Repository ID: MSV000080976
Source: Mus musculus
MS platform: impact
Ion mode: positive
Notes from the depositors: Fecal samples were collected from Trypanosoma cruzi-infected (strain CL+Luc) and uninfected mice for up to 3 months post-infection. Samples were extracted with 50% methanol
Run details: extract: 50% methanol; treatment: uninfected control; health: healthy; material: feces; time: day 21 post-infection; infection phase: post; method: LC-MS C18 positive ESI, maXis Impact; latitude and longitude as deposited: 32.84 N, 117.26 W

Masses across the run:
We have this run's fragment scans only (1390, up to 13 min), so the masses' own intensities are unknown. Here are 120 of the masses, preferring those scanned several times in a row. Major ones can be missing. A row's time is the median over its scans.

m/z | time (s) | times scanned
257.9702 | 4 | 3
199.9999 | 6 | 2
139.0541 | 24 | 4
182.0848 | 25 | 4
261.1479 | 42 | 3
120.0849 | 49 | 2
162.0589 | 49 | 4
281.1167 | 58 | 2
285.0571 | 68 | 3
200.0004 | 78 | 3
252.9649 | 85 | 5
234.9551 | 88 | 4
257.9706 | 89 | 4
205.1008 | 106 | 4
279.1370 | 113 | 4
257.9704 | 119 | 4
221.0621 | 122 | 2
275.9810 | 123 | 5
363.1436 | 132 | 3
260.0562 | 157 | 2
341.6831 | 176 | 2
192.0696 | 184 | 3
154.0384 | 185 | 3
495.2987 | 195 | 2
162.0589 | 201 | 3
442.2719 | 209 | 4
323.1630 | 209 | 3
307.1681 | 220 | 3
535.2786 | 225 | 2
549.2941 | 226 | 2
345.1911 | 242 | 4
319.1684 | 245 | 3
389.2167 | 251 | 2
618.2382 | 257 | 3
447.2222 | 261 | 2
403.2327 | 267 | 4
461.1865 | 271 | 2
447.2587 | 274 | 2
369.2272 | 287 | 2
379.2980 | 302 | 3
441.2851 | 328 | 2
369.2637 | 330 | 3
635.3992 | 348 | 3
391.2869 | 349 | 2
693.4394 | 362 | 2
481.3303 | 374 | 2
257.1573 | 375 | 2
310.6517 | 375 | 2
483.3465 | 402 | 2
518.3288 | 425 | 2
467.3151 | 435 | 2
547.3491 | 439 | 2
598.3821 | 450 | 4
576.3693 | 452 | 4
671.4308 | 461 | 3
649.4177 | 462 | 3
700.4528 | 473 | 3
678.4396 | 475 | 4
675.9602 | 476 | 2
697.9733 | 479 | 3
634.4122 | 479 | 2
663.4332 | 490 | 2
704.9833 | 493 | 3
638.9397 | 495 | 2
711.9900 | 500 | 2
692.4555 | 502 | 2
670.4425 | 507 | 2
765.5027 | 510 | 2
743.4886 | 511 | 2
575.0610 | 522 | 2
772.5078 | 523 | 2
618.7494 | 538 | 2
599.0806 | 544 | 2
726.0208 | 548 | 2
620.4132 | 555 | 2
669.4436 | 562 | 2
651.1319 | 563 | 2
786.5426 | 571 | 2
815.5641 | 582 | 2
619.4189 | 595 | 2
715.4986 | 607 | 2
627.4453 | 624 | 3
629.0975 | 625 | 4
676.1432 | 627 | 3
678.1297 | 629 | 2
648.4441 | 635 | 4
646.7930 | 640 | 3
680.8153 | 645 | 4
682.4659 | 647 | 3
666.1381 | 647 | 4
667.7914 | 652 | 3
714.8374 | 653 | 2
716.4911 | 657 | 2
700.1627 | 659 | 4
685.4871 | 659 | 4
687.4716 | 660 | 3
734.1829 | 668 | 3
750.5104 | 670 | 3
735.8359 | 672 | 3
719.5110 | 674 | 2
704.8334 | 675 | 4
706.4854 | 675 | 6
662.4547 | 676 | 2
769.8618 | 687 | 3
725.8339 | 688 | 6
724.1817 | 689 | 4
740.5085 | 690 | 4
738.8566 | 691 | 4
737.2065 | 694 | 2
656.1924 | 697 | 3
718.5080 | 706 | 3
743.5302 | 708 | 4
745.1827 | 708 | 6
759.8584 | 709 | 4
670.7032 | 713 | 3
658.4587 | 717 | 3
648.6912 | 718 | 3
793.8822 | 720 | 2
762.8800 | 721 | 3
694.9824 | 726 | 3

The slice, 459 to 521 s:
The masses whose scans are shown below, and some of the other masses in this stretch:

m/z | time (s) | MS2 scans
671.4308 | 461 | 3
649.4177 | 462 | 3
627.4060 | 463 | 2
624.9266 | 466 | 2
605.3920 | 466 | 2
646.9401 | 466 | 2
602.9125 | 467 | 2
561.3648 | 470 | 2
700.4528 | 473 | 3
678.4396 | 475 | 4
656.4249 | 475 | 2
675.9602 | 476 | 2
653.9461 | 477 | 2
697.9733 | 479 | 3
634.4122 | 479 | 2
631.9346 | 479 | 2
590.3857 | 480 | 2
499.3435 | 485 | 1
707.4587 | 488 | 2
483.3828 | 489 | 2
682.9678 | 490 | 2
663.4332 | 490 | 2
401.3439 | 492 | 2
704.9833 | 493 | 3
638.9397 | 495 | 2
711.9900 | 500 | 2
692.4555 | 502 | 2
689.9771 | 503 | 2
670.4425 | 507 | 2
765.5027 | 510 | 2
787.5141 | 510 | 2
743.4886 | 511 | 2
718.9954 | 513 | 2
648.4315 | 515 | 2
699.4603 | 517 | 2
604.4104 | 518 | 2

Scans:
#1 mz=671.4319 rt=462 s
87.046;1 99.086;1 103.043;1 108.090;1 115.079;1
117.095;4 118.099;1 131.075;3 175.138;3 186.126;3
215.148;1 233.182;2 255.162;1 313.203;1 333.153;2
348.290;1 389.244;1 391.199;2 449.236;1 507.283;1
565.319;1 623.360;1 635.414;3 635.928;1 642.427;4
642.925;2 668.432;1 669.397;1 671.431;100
Precursor loses 2 H2O to 635.414.

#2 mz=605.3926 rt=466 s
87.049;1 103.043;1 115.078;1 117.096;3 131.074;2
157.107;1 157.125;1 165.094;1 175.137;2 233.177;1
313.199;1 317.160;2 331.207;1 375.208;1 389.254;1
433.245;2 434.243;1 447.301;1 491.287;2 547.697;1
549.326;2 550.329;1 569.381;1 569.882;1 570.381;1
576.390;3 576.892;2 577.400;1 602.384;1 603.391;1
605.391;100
Precursor loses CO to 577.400.

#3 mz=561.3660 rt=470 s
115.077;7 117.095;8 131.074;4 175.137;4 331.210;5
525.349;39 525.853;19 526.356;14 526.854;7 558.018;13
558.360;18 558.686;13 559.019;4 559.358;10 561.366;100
Precursor loses 2 H2O to 525.349.

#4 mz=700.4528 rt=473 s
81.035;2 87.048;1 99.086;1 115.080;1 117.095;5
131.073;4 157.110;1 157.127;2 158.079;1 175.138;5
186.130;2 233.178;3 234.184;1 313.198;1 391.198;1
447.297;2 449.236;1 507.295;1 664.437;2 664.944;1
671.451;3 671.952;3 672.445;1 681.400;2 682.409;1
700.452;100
Precursor loses 2 H2O to 664.437.

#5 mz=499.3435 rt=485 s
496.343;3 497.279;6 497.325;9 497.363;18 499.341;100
Best ion formula, uncertain: C29H48NaO5+. This scan alone may not settle the call.

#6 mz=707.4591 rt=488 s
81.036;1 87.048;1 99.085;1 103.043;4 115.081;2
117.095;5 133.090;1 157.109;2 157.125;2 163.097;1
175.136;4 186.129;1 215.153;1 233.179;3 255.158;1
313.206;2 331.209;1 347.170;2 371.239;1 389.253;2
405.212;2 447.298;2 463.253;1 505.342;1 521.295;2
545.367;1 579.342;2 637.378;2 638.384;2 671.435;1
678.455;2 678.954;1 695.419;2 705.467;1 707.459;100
Best ion formula, uncertain: C34H68NaO13+. This scan alone may not settle the call. Confidence 0.60.
Fragment ions:
m/z 707.459 C34H68NaO13+ (precursor)
m/z 637.378 C29H58NaO13+ loss of C5H10
m/z 579.342 C26H52NaO12+
m/z 545.367 C27H54NaO9+
m/z 521.295 C23H46NaO11+
m/z 463.253 C20H40NaO10+
m/z 405.212 C17H34NaO9+
m/z 255.158 C12H24NaO4+
m/z 163.097 C7H15O4+

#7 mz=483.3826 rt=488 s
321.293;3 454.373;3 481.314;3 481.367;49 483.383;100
Best ion formula, uncertain: C30H52NaO3+.

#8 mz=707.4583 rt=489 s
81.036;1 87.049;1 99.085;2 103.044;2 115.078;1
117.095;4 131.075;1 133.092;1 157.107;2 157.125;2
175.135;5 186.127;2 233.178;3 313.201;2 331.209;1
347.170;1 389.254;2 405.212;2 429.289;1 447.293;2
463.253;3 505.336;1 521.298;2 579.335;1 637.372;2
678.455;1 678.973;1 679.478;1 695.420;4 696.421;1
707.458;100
Best ion formula, uncertain: C34H68NaO13+. This scan alone may not settle the call. Confidence 0.66.
Fragment ions:
m/z 707.458 C34H68NaO13+ (precursor)
m/z 579.335 C26H52NaO12+
m/z 521.298 C23H46NaO11+
m/z 463.253 C20H40NaO10+
m/z 447.293 C21H44NaO8+
m/z 405.212 C17H34NaO9+

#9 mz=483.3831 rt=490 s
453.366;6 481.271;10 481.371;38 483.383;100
Best ion formula, uncertain: C30H52NaO3+. This scan alone may not settle the call.

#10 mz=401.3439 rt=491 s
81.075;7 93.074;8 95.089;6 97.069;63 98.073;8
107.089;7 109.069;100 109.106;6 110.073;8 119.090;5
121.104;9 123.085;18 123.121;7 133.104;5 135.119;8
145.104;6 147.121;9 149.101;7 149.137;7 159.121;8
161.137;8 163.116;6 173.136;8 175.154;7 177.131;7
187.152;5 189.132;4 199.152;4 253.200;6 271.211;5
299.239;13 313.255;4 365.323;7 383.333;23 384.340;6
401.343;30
Likely formula C27H44O2 ([M+H]+, ion C27H45O2+). Some main peaks are unassigned, so the spectrum may be mixed.

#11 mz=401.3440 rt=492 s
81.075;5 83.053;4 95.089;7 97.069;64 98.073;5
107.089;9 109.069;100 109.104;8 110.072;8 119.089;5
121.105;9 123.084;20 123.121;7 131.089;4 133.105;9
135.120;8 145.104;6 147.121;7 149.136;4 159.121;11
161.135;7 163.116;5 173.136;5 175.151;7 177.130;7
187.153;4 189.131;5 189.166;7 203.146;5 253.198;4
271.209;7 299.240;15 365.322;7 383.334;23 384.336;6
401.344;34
Likely formula C27H44O2 ([M+H]+, ion C27H45O2+). Some main peaks are unassigned, so the spectrum may be mixed.

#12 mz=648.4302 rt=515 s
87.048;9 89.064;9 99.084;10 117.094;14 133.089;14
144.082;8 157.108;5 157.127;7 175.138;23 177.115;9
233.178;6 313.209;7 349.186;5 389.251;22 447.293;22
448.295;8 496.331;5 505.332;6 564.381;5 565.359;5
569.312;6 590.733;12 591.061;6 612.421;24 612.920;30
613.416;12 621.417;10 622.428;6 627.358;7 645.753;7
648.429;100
Best ion formula, uncertain: C33H62NO11+. This spectrum alone may not be enough to confirm it.

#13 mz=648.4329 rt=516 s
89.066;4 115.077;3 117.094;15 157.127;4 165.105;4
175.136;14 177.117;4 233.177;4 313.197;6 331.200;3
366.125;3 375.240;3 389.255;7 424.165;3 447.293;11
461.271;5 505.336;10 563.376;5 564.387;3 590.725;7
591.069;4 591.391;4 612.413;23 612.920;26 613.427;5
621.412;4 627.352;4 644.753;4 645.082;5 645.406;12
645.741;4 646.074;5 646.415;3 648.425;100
Precursor loses 2 H2O to 612.413.

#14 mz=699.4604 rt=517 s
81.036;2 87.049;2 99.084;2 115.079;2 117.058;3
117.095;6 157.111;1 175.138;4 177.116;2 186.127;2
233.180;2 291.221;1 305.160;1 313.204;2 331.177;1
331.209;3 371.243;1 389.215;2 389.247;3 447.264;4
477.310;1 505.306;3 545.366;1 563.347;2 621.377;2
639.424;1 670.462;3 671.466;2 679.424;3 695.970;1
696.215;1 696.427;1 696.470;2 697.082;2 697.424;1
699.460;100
Precursor loses CO to 671.466.

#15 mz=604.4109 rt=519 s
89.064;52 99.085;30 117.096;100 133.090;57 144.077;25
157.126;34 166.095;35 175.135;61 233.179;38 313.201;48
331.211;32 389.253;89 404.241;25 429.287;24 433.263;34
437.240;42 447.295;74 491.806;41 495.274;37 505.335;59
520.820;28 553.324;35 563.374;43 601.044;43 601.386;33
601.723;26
Best ion formula, uncertain: C28H62NO10S+. This spectrum alone may not be enough to confirm it.

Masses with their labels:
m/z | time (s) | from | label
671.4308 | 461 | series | likely a PEG-type polymer or detergent, one of a series with steps of C2H4O
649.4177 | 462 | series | likely a PEG-type polymer or detergent, one of a series with steps of C2H4O
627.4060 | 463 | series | likely a PEG-type polymer or detergent, one of a series with steps of C2H4O
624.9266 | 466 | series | likely a PEG-type polymer or detergent, one of a series with steps of C2H4O
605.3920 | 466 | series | likely a PEG-type polymer or detergent, one of a series with steps of C2H4O
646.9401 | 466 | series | likely a PEG-type polymer or detergent, one of a series with steps of C2H4O
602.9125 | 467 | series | likely a PEG-type polymer or detergent, one of a series with steps of C2H4O
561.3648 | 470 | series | likely a PEG-type polymer or detergent, one of a series with steps of C2H4O
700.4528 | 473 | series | likely a PEG-type polymer or detergent, one of a series with steps of C2H4O
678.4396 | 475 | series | likely a PEG-type polymer or detergent, one of a series with steps of C2H4O
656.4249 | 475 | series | likely a PEG-type polymer or detergent, one of a series with steps of C2H4O
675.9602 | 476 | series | likely a PEG-type polymer or detergent, one of a series with steps of C2H4O
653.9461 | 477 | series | likely a PEG-type polymer or detergent, one of a series with steps of C2H4O
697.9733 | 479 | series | likely a PEG-type polymer or detergent, one of a series with steps of C2H4O
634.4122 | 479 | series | likely a PEG-type polymer or detergent, one of a series with steps of C2H4O
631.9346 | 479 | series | likely a PEG-type polymer or detergent, one of a series with steps of C2H4O
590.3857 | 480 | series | likely a PEG-type polymer or detergent, one of a series with steps of C2H4O
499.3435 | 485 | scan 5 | tentatively C29H48NaO5+
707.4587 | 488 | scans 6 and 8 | tentatively C34H68NaO13+, in a PEG-type series, so probably a contaminant
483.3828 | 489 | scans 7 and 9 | tentatively C30H52NaO3+
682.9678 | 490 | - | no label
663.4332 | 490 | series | likely a PEG-type polymer or detergent, one of a series with steps of C2H4O
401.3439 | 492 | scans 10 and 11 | probably C27H44O2 [M+H]+ (the spectrum may be mixed)
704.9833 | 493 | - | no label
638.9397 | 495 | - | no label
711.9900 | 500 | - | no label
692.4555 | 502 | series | likely a PEG-type polymer or detergent, one of a series with steps of C2H4O
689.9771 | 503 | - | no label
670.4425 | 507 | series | likely a PEG-type polymer or detergent, one of a series with steps of C2H4O
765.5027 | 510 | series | likely a PEG-type polymer or detergent, one of a series with steps of C2H4O
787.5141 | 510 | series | likely a PEG-type polymer or detergent, one of a series with steps of C2H4O
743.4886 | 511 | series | likely a PEG-type polymer or detergent, one of a series with steps of C2H4O
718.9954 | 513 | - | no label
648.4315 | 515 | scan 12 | tentatively C33H62NO11+, in a PEG-type series, so probably a contaminant
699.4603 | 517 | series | likely a PEG-type polymer or detergent, one of a series with steps of C2H4O
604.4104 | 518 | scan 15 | tentatively C28H62NO10S+